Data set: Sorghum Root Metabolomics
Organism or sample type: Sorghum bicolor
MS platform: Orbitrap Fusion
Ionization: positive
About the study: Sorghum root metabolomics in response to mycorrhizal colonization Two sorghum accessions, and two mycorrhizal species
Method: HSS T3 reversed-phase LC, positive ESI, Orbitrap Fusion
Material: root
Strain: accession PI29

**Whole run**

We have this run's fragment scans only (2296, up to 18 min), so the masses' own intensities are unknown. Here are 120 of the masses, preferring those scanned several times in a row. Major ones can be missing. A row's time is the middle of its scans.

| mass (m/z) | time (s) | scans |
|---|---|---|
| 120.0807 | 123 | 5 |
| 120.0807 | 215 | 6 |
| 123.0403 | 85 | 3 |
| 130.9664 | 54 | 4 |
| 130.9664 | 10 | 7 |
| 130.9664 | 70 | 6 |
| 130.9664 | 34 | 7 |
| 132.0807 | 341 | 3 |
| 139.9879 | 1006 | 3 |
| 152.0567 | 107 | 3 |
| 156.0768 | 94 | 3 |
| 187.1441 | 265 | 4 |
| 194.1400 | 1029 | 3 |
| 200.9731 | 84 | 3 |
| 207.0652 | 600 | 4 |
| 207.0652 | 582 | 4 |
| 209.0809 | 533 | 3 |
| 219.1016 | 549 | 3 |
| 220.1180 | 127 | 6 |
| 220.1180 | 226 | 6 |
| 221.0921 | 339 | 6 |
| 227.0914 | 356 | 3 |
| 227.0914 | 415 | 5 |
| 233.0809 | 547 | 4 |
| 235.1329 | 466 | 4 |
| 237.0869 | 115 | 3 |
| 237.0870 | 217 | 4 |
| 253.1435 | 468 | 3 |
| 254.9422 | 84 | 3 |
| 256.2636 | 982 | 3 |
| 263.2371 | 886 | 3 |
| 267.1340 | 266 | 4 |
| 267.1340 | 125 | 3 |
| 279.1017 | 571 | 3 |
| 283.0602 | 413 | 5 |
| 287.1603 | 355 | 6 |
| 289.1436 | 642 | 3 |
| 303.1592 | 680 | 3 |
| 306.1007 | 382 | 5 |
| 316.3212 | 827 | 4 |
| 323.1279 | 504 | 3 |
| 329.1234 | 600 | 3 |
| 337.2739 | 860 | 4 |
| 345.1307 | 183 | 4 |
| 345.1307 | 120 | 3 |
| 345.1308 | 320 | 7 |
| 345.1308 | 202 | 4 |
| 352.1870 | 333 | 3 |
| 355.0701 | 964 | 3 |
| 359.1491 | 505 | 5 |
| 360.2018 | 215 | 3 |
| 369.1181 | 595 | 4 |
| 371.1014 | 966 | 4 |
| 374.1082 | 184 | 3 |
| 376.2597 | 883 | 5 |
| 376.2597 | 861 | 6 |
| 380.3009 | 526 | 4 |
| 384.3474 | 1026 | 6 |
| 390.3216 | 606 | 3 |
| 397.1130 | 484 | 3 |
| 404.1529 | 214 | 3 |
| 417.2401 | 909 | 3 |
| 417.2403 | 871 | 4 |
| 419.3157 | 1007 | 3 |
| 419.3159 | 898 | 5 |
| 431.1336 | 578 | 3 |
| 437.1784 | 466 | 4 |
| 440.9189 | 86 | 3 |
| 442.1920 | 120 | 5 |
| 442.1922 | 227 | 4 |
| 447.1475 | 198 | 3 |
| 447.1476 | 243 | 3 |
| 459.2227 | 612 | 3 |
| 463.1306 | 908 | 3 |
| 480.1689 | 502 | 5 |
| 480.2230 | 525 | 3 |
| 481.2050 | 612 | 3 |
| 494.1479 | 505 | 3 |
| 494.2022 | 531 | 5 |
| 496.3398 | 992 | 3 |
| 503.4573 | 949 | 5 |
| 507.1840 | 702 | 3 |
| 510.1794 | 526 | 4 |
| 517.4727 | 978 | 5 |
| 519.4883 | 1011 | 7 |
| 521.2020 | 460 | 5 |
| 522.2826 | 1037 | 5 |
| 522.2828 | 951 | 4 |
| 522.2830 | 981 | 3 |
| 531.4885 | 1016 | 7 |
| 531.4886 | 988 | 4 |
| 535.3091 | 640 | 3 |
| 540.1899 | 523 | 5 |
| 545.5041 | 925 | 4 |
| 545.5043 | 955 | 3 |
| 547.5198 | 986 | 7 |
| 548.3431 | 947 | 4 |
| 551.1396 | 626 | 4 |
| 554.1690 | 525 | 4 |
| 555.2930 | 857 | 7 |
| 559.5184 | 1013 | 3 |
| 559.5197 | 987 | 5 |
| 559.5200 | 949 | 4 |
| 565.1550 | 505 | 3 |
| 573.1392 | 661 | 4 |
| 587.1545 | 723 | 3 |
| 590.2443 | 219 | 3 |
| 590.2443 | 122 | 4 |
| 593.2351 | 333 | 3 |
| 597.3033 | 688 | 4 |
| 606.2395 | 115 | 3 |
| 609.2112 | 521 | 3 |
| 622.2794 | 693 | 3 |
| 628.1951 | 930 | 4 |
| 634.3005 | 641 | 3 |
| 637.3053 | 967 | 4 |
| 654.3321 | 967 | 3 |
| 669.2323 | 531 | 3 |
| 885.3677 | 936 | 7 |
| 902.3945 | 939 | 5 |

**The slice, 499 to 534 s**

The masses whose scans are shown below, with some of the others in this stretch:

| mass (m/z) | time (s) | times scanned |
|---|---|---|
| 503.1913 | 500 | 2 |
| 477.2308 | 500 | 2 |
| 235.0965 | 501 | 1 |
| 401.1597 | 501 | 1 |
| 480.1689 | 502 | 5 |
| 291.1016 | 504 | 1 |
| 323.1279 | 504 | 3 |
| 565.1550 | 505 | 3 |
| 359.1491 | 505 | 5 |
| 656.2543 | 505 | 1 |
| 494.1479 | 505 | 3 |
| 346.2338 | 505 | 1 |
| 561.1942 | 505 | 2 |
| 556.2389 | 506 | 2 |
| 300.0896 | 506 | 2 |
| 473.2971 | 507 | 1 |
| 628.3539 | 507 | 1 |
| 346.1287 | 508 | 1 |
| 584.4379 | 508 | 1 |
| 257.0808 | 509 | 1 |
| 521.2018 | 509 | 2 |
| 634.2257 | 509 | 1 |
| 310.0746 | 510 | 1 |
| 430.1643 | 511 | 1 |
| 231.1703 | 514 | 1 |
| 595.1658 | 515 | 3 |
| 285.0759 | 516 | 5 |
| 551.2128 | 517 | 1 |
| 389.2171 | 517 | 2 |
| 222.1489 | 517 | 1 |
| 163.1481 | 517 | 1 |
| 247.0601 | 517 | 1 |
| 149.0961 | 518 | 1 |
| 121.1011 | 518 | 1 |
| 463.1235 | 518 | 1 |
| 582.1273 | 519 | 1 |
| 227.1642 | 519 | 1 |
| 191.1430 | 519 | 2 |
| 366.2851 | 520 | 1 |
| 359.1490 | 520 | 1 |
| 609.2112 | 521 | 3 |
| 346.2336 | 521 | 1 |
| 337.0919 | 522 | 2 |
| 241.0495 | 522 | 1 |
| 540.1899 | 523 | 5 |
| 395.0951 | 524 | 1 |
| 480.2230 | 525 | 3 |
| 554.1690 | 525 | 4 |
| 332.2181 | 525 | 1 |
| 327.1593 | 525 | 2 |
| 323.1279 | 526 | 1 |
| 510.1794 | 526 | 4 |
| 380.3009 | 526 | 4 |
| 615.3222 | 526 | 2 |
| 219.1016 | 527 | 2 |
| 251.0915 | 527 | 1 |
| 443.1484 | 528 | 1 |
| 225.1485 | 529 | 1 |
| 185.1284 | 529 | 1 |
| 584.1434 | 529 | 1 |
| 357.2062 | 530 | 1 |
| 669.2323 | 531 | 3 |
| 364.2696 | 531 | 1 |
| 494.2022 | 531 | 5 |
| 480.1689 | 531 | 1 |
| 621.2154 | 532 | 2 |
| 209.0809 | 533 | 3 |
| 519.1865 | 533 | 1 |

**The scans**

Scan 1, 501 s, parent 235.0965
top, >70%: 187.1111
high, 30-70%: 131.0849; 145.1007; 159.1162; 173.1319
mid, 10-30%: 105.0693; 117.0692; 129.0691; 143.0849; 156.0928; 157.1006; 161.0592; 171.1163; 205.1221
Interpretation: Ion formula C13H15O4+; adduct and structure open.
Peak formulas, by exact mass:
m/z 161.0592 C10H9O2+ (C3H6O2 lost)
m/z 157.1006 C12H13+ (CH2O4 lost)
m/z 156.0928 C12H12+•
m/z 145.1007 C11H13+ (C2H2O4 lost)
m/z 143.0849 C11H11+ (C2H4O4 lost)
m/z 131.0849 C10H11+
m/z 129.0691 C10H9+
m/z 117.0692 C9H9+
m/z 105.0693 C8H9+

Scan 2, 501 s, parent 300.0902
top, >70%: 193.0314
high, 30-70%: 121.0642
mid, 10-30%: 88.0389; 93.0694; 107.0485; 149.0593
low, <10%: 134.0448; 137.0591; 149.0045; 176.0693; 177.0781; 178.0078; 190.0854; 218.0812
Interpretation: Likely formula C13H17NO5S ([M+H]+, ion C13H18NO5S+).
Peak formulas, by exact mass:
m/z 218.0812 C12H12NO3+
m/z 193.0314 C10H9O2S+
m/z 190.0854 C11H12NO2+
m/z 176.0693 C10H10NO2+
m/z 149.0593 C9H9O2+
m/z 149.0045 C8H5OS+
m/z 137.0591 C8H9O2+
m/z 121.0642 C8H9O+
m/z 107.0485 C7H7O+
m/z 93.0694 C7H9+
m/z 88.0389 C3H6NO2+

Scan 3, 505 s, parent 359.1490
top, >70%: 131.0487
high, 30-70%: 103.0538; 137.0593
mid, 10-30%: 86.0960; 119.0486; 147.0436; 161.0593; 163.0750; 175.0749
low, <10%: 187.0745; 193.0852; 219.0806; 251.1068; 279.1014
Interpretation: Fragments with one fitting formula: 137.0593 C8H9O2+, 103.0538 C8H7+, 86.0960 C5H12N+. Often a marker: 86.0960 (leucine or isoleucine immonium); isomers are possible. Formula: undetermined. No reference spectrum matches.

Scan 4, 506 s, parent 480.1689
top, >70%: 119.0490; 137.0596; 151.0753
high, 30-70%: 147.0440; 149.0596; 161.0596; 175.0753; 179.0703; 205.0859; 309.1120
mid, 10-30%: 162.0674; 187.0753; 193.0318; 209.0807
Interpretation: Best ion formula, uncertain: C23H30NO8S+.
Peak formulas, by exact mass:
m/z 309.1120 C19H17O4+
m/z 209.0807 C11H13O4+
m/z 205.0859 C12H13O3+
m/z 193.0318 C10H9O2S+
m/z 187.0753 C12H11O2+
m/z 179.0703 C10H11O3+
m/z 175.0753 C11H11O2+
m/z 162.0674 C10H10O2+•
m/z 161.0596 C10H9O2+
m/z 151.0753 C9H11O2+
m/z 149.0596 C9H9O2+
m/z 147.0440 C9H7O2+
m/z 137.0596 C8H9O2+
m/z 119.0490 C8H7O+

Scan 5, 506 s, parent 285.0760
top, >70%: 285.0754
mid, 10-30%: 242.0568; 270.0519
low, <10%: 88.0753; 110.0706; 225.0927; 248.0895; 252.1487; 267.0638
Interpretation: Tentatively Acacetin, COc1ccc(-c2cc(=O)c3c(O)cc(O)cc3o2)cc1 or a related isomer (C16H12O5, [M+H]+).
Structure candidates for C16H12O5 [M+H]+, most likely first:
Acacetin, COc1ccc(-c2cc(=O)c3c(O)cc(O)cc3o2)cc1: 0.21
Genkwanin, COc1cc(O)c2c(=O)cc(-c3ccc(O)cc3)oc2c1: 0.08
none of these: 0.71
Peak formulas, by exact mass:
m/z 285.0754 precursor
m/z 270.0519 C15H10O5+•
m/z 267.0638 C16H11O4+ (H2O lost)
m/z 242.0568 C14H10O4+•

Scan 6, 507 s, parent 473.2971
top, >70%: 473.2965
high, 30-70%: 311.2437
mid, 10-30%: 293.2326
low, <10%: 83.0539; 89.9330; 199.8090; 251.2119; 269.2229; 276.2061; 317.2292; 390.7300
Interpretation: Precursor loses C6H10O5 to 311.2437, C6H12O6 to 293.2326. Formula: undetermined. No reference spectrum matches.

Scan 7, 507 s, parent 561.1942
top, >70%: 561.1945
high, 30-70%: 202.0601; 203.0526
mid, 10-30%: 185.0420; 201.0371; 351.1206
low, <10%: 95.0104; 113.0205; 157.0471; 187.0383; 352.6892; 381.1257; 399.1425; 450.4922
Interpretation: Tentatively COc1cc(C(OC2OC(CO)C(O)C(O)C2O)C(CO)Oc2ccc(C=CCO)cc2OC)ccc1O or a related isomer (C26H34O12, [M+Na]+). Class: Organooxygen compounds.
Structure candidates for C26H34O12 [M+Na]+, most likely first:
COc1cc(C(OC2OC(CO)C(O)C(O)C2O)C(CO)Oc2ccc(C=CCO)cc2OC)ccc1O: 0.23
COc1ccc(C(OC2OC(CO)C(O)C(O)C2O)C(CO)Oc2ccc(C=CCO)cc2OC)cc1O: 0.10
Citrusin A, COc1cc(C=CCO)ccc1OC(CO)C(O)c1ccc(OC2OC(CO)C(O)C(O)C2O)c(OC)c1: 0.06
COc1cc(C(O)C(COC2OC(CO)C(O)C(O)C2O)Oc2ccc(C=CCO)cc2OC)ccc1O: 0.05
none of these: 0.56
Peak formulas, by exact mass:
m/z 561.1945 precursor
m/z 399.1425 C22H23O7+
m/z 203.0526 C6H12NaO6+
m/z 202.0601 C10H11NaO3+•
m/z 201.0371 C6H10NaO6+
m/z 185.0420 C6H10NaO5+
m/z 157.0471 C5H10NaO4+
m/z 113.0205 C3H6NaO3+
m/z 95.0104 C3H4NaO2+

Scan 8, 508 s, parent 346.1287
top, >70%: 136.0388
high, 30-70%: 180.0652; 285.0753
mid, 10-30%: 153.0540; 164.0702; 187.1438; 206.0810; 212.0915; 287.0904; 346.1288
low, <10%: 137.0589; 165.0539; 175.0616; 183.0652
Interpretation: Likely formula C18H19NO6 ([M+H]+, ion C18H20NO6+).
Peak formulas, by exact mass:
m/z 346.1288 precursor
m/z 287.0904 C16H15O5+ (C2H5NO lost)
m/z 285.0753 C16H13O5+ (C2H7NO lost)
m/z 212.0915 C10H14NO4+
m/z 206.0810 C11H12NO3+
m/z 183.0652 C9H11O4+
m/z 180.0652 C9H10NO3+
m/z 165.0539 C9H9O3+
m/z 164.0702 C9H10NO2+
m/z 153.0540 C8H9O3+
m/z 137.0589 C8H9O2+
m/z 136.0388 C7H6NO2+

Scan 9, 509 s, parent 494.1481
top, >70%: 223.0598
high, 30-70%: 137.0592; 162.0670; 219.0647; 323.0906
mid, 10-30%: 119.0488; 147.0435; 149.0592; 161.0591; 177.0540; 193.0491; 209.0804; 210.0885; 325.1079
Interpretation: Probably not a sample metabolite as such: calcium adduct ion, CaC17H32N3O9S+.

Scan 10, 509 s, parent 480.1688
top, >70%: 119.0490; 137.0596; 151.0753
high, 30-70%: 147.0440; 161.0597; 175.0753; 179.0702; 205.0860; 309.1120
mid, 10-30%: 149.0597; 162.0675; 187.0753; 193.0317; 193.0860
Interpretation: Best ion formula, uncertain: C23H30NO8S+.
Peak formulas, by exact mass:
m/z 309.1120 C19H17O4+
m/z 205.0860 C12H13O3+
m/z 193.0860 C11H13O3+
m/z 193.0317 C10H9O2S+
m/z 187.0753 C12H11O2+
m/z 179.0702 C10H11O3+
m/z 175.0753 C11H11O2+
m/z 162.0675 C10H10O2+•
m/z 161.0597 C10H9O2+
m/z 151.0753 C9H11O2+
m/z 149.0597 C9H9O2+
m/z 147.0440 C9H7O2+
m/z 137.0596 C8H9O2+
m/z 119.0490 C8H7O+

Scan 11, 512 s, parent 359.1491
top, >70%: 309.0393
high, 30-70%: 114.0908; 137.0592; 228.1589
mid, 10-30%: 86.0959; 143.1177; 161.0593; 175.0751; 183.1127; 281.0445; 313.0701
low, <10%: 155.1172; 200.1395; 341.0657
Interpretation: Fragments with one fitting formula: 155.1172 C8H15N2O+, 143.1177 C7H15N2O+, 137.0592 C8H9O2+, 114.0908 C6H12NO+, 86.0959 C5H12N+. Often a marker: 86.0959 (leucine or isoleucine immonium); isomers are possible. Formula: undetermined. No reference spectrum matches.

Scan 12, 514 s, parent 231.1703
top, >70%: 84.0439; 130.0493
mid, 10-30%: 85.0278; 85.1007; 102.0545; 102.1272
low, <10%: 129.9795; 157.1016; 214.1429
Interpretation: [M+H]+ of C11H22N2O3; best candidate, uncertain: 2-amino-5-(hexylamino)-5-oxopentanoic acid, CCCCCCNC(=O)CCC(N)C(=O)O. Class: Carboxylic acids and derivatives.
Structure candidates for C11H22N2O3 [M+H]+, most likely first:
2-amino-5-(hexylamino)-5-oxopentanoic acid, CCCCCCNC(=O)CCC(N)C(=O)O: 0.53
none of these: 0.47
Peak formulas, by exact mass:
m/z 214.1429 C11H20NO3+ (NH3 lost)
m/z 130.0493 C5H8NO3+
m/z 102.1272 C6H16N+
m/z 102.0545 C4H8NO2+
m/z 85.1007 C6H13+
m/z 85.0278 C4H5O2+
m/z 84.0439 C4H6NO+

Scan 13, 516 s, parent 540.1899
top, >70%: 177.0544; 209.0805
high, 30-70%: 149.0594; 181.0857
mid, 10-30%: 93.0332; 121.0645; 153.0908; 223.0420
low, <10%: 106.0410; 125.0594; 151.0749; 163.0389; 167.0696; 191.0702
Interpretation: Fragments with one fitting formula: 153.0908 C9H13O2+, 125.0594 C7H9O2+, 121.0645 C8H9O+, 93.0332 C6H5O+. Tentative formulas, best first: C19H35NNaO15+ 0.12. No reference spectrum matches.

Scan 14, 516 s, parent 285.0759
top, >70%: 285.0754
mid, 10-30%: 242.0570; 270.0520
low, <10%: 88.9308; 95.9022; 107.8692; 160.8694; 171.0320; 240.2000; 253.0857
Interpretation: Tentatively Acacetin, COc1ccc(-c2cc(=O)c3c(O)cc(O)cc3o2)cc1 or a related isomer (C16H12O5, [M+H]+).
Structure candidates for C16H12O5 [M+H]+, most likely first:
Acacetin, COc1ccc(-c2cc(=O)c3c(O)cc(O)cc3o2)cc1: 0.20
Genkwanin, COc1cc(O)c2c(=O)cc(-c3ccc(O)cc3)oc2c1: 0.08
none of these: 0.72
Peak formulas, by exact mass:
m/z 285.0754 precursor
m/z 270.0520 C15H10O5+•
m/z 242.0570 C14H10O4+•

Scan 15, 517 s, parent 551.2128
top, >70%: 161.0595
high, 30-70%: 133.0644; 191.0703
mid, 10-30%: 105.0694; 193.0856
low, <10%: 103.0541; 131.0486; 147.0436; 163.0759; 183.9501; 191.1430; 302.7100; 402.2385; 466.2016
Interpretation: Likely formula C27H34O12 ([M+H]+, ion C27H35O12+).
Peak formulas, by exact mass:
m/z 193.0856 C11H13O3+
m/z 191.0703 C11H11O3+
m/z 161.0595 C10H9O2+
m/z 133.0644 C9H9O+
m/z 131.0486 C9H7O+
m/z 105.0694 C8H9+
m/z 103.0541 C8H7+

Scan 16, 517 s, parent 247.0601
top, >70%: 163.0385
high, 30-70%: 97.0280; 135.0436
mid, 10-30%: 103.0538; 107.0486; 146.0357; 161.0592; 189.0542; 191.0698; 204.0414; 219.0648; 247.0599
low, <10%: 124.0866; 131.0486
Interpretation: Ion formula C13H11O5+; adduct and structure open.
Peak formulas, by exact mass:
m/z 247.0599 precursor
m/z 219.0648 C12H11O4+ (CO lost)
m/z 204.0414 C11H8O4+•
m/z 191.0698 C11H11O3+ (C2O2 lost)
m/z 189.0542 C11H9O3+ (C2H2O2 lost)
m/z 163.0385 C9H7O3+ (C4H4O2 lost)
m/z 161.0592 C10H9O2+ (C3H2O3 lost)
m/z 146.0357 C9H6O2+•
m/z 135.0436 C8H7O2+
m/z 131.0486 C9H7O+
m/z 107.0486 C7H7O+
m/z 103.0538 C8H7+
m/z 97.0280 C5H5O2+

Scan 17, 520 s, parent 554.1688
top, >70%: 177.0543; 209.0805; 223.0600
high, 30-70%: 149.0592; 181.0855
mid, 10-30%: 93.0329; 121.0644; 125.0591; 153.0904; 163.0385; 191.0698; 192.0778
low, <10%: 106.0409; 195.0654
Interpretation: Fragments with one fitting formula: 153.0904 C9H13O2+, 125.0591 C7H9O2+, 121.0644 C8H9O+, 93.0329 C6H5O+. Tentative formulas, best first: C19H33NNaO16+ 0.09. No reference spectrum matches.

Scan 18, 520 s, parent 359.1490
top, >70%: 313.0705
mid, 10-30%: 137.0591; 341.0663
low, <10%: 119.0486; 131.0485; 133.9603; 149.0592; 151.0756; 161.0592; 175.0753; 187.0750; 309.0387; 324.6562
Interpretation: Likely formula C20H22O6 ([M+H]+, ion C20H23O6+). Much of the strong signal is not assigned to this ion.

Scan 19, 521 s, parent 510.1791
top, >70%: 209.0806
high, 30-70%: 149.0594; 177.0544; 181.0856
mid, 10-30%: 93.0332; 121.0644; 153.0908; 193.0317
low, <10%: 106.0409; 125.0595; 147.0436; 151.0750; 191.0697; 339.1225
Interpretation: Fragments with one fitting formula: 153.0908 C9H13O2+, 151.0750 C9H11O2+, 125.0595 C7H9O2+, 121.0644 C8H9O+, 93.0332 C6H5O+. Tentative formulas, best first: C24H32NO9S+ 0.33; C18H33NNaO14+ 0.32. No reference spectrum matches.

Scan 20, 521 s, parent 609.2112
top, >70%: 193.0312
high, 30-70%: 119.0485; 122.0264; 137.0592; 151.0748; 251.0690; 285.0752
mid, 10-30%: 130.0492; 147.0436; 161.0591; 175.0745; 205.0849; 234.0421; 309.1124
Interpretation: Best ion formula, uncertain: C28H37N2O11S+.
Peak formulas, by exact mass:
m/z 285.0752 C16H13O5+
m/z 234.0421 C8H12NO5S+
m/z 205.0849 C12H13O3+
m/z 193.0312 C10H9O2S+
m/z 175.0745 C11H11O2+
m/z 161.0591 C10H9O2+
m/z 151.0748 C9H11O2+
m/z 147.0436 C9H7O2+
m/z 137.0592 C8H9O2+
m/z 130.0492 C5H8NO3+
m/z 122.0264 C3H8NO2S+
m/z 119.0485 C8H7O+

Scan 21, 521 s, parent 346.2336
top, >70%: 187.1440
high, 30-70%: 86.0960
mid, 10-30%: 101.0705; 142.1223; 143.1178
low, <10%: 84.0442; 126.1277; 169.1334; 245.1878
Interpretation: Likely formula C16H31N3O5 ([M+H]+, ion C16H32N3O5+). Class: Polypeptides.
Structure candidates for C16H31N3O5 [M+H]+, most likely first:
Thr-Ile-Leu, CCC(C)C(NC(=O)C(N)C(C)O)C(=O)NC(CC(C)C)C(=O)O: 0.10
Thr-Ile-Ile, CCC(C)C(NC(=O)C(NC(=O)C(N)C(C)O)C(C)CC)C(=O)O: 0.08
Thr-Leu-Ile, CCC(C)C(NC(=O)C(CC(C)C)NC(=O)C(N)C(C)O)C(=O)O: 0.05
Thr-Leu-Leu, CC(C)CC(NC(=O)C(CC(C)C)NC(=O)C(N)C(C)O)C(=O)O: 0.04
none of these: 0.73
Peak formulas, by exact mass:
m/z 187.1440 C9H19N2O2+
m/z 143.1178 C7H15N2O+
m/z 142.1223 C8H16NO+
m/z 101.0705 C4H9N2O+
m/z 86.0960 C5H12N+

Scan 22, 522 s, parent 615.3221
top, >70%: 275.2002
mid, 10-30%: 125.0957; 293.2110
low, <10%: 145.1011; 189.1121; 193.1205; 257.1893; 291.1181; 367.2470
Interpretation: Fragments with one fitting formula: 145.1011 C11H13+, 125.0957 C8H13O+. Formula: undetermined. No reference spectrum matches.

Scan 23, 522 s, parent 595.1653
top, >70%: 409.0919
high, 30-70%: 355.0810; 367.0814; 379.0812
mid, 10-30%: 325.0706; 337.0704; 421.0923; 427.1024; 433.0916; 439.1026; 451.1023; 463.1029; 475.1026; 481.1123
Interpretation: Ion formula C27H31O15+; adduct and structure open.

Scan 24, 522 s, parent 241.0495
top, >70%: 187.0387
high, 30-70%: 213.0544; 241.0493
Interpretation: Likely formula C14H8O4 ([M+H]+, ion C14H9O4+).
Structure candidates for C14H8O4 [M+H]+, most likely first:
5,8-dihydroxyanthracene-1,4-dione, O=C1C=CC(=O)c2cc3c(O)ccc(O)c3cc21: 0.14
none of these: 0.86
Peak formulas, by exact mass:
m/z 241.0493 precursor
m/z 213.0544 C13H9O3+ (CO lost)
m/z 187.0387 C11H7O3+ (C3H2O lost)

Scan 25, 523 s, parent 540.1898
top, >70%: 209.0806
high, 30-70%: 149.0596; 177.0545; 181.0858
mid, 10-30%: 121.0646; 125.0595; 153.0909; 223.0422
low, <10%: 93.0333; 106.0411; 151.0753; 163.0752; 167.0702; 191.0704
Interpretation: Fragments with one fitting formula: 153.0909 C9H13O2+, 125.0595 C7H9O2+, 121.0646 C8H9O+, 93.0333 C6H5O+. Tentative formulas, best first: C19H35NNaO15+ 0.26. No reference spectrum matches.

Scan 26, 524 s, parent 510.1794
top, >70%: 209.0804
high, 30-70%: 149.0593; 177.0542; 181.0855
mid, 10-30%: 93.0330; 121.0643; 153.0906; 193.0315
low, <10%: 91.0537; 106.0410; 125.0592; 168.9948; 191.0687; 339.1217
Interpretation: Tentative formulas, best first: C24H32NO9S+ 0.81. Assuming C24H32NO9S+: assigned product ions: 339.1217 C20H19O5+, 209.0804 C11H13O4+, 193.0315 C10H9O2S+, 191.0687 C11H11O3+, 181.0855 C10H13O3+, 177.0542 C10H9O3+, 168.9948 C7H5O3S+, 153.0906 C9H13O2+, 149.0593 C9H9O2+, 125.0592 C7H9O2+, 121.0643 C8H9O+, 93.0330 C6H5O+, 91.0537 C7H7+. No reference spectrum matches.

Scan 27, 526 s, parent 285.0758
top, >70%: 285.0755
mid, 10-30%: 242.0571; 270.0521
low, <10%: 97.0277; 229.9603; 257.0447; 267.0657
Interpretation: Tentatively Acacetin, COc1ccc(-c2cc(=O)c3c(O)cc(O)cc3o2)cc1 or a related isomer (C16H12O5, [M+H]+).
Structure candidates for C16H12O5 [M+H]+, most likely first:
Acacetin, COc1ccc(-c2cc(=O)c3c(O)cc(O)cc3o2)cc1: 0.21
Genkwanin, COc1cc(O)c2c(=O)cc(-c3ccc(O)cc3)oc2c1: 0.08
none of these: 0.71
Peak formulas, by exact mass:
m/z 285.0755 precursor
m/z 270.0521 C15H10O5+•
m/z 242.0571 C14H10O4+•
m/z 97.0277 C5H5O2+

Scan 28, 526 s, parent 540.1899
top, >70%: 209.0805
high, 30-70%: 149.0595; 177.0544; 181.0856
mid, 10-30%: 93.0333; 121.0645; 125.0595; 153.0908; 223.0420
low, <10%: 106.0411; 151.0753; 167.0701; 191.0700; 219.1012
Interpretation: Fragments with one fitting formula: 153.0908 C9H13O2+, 125.0595 C7H9O2+, 121.0645 C8H9O+, 93.0333 C6H5O+. Tentative formulas, best first: C25H34NO10S+ 0.37; C19H35NNaO15+ 0.15. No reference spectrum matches.

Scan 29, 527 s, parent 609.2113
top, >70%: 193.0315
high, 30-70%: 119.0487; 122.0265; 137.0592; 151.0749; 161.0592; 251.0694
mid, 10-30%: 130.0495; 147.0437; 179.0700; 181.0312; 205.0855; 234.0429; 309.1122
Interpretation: Best ion formula, uncertain: C28H37N2O11S+.
Peak formulas, by exact mass:
m/z 234.0429 C8H12NO5S+
m/z 205.0855 C12H13O3+
m/z 193.0315 C10H9O2S+
m/z 181.0312 C9H9O2S+
m/z 179.0700 C10H11O3+
m/z 161.0592 C10H9O2+
m/z 151.0749 C9H11O2+
m/z 147.0437 C9H7O2+
m/z 137.0592 C8H9O2+
m/z 130.0495 C5H8NO3+
m/z 122.0265 C3H8NO2S+
m/z 119.0487 C8H7O+

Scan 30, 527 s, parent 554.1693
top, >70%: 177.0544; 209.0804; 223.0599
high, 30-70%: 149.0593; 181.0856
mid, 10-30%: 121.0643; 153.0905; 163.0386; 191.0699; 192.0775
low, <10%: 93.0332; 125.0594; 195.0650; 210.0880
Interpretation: Fragments with one fitting formula: 153.0905 C9H13O2+, 125.0594 C7H9O2+, 121.0643 C8H9O+, 93.0332 C6H5O+. Tentative formulas, best first: C25H32NO11S+ 0.26; C19H33NNaO16+ 0.22. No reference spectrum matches.

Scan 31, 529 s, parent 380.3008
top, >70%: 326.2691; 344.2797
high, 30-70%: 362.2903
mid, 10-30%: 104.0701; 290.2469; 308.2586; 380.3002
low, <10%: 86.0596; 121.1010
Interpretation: Likely formula C19H41NO6 ([M+H]+, ion C19H42NO6+).

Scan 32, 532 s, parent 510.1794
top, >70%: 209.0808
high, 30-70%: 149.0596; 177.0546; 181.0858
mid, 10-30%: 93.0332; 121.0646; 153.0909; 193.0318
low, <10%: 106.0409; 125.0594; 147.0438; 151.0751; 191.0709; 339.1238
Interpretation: Fragments with one fitting formula: 153.0909 C9H13O2+, 151.0751 C9H11O2+, 125.0594 C7H9O2+, 121.0646 C8H9O+, 93.0332 C6H5O+. Tentative formulas, best first: C18H33NNaO14+ 0.37. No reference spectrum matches.

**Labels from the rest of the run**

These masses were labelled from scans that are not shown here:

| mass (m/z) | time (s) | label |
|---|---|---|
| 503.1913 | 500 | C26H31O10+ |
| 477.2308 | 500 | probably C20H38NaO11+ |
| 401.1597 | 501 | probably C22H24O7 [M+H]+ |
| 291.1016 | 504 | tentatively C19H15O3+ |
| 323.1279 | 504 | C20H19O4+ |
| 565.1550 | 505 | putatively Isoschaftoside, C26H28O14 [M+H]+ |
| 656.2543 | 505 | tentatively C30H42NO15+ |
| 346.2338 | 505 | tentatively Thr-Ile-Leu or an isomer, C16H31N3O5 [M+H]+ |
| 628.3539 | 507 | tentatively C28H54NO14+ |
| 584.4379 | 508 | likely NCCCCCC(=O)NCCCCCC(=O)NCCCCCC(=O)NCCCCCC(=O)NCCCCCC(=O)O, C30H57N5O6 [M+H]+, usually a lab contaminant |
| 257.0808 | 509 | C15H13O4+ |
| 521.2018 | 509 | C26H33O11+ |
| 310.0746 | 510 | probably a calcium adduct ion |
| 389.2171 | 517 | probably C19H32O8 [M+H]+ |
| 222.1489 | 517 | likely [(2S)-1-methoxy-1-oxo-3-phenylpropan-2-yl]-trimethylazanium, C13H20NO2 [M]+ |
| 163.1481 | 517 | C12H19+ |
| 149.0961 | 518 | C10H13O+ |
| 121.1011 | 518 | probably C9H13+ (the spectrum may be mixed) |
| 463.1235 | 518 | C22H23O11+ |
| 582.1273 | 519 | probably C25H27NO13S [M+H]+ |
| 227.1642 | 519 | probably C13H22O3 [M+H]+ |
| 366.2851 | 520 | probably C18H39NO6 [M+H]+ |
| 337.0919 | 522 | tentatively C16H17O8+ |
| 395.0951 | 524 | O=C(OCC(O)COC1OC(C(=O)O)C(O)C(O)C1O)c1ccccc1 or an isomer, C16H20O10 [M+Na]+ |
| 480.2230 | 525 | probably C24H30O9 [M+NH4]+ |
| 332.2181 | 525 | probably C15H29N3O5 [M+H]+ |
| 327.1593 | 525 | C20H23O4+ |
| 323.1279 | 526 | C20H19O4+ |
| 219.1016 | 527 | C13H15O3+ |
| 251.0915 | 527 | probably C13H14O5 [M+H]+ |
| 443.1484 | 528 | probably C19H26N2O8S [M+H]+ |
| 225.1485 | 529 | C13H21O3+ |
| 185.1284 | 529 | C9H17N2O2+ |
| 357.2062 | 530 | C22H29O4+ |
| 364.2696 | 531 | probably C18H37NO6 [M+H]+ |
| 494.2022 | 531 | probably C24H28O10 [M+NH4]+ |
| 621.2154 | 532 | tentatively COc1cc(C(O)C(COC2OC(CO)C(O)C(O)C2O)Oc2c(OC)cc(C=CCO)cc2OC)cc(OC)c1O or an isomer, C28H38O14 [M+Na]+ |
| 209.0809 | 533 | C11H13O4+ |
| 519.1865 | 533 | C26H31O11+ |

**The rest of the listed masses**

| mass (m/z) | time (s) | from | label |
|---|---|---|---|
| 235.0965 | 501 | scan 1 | C13H15O4+ |
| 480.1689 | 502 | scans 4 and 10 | tentatively C23H30NO8S+ |
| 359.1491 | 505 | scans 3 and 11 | not assigned |
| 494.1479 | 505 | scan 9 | probably a calcium adduct ion |
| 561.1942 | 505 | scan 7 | tentatively COc1cc(C(OC2OC(CO)C(O)C(O)C2O)C(CO)Oc2ccc(C=CCO)cc2OC)ccc1O or an isomer, C26H34O12 [M+Na]+ |
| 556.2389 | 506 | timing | probably [M+NH4]+ of the molecule that gives 561.1942 (C26H34O12) |
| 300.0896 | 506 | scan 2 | probably C13H17NO5S [M+H]+ |
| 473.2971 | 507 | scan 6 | not assigned |
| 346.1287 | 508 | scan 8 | probably C18H19NO6 [M+H]+ |
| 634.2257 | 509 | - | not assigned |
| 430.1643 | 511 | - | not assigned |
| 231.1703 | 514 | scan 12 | tentatively 2-amino-5-(hexylamino)-5-oxopentanoic acid, C11H22N2O3 [M+H]+ |
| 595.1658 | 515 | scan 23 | probably C27H31O15+ |
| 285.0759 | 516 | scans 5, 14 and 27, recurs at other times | tentatively Acacetin or an isomer, C16H12O5 [M+H]+ (perhaps background, or a peak's tail) |
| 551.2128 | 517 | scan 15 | probably C27H34O12 [M+H]+ |
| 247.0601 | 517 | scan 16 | C13H11O5+ |
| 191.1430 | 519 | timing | probably [M+H-2H2O]+ of the molecule that gives 227.1642 (C13H22O3) |
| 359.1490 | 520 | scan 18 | probably C20H22O6 [M+H]+ (the spectrum may be mixed) |
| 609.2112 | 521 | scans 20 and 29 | tentatively C28H37N2O11S+ |
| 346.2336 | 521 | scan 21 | probably C16H31N3O5 [M+H]+ |
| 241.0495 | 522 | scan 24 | probably C14H8O4 [M+H]+ |
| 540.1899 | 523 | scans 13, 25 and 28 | not assigned |
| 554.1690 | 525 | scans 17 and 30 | not assigned |
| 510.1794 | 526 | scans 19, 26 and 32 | not assigned |
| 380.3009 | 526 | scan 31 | probably C19H41NO6 [M+H]+ |
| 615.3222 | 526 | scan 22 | not assigned |
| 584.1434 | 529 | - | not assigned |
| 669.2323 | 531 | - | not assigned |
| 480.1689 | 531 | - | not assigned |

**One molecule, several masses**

- At 505 s, 2 masses probably come from one molecule, tentatively COc1cc(C(OC2OC(CO)C(O)C(O)C2O)C(CO)Oc2ccc(C=CCO)cc2OC)ccc1O or an isomer (C26H34O12): 561.1942 [M+Na]+ and 556.2389 [M+NH4]+.
- At 519 s, 2 masses probably come from one molecule, C13H22O3: 227.1642 [M+H]+ and 191.1430 [M+H-2H2O]+.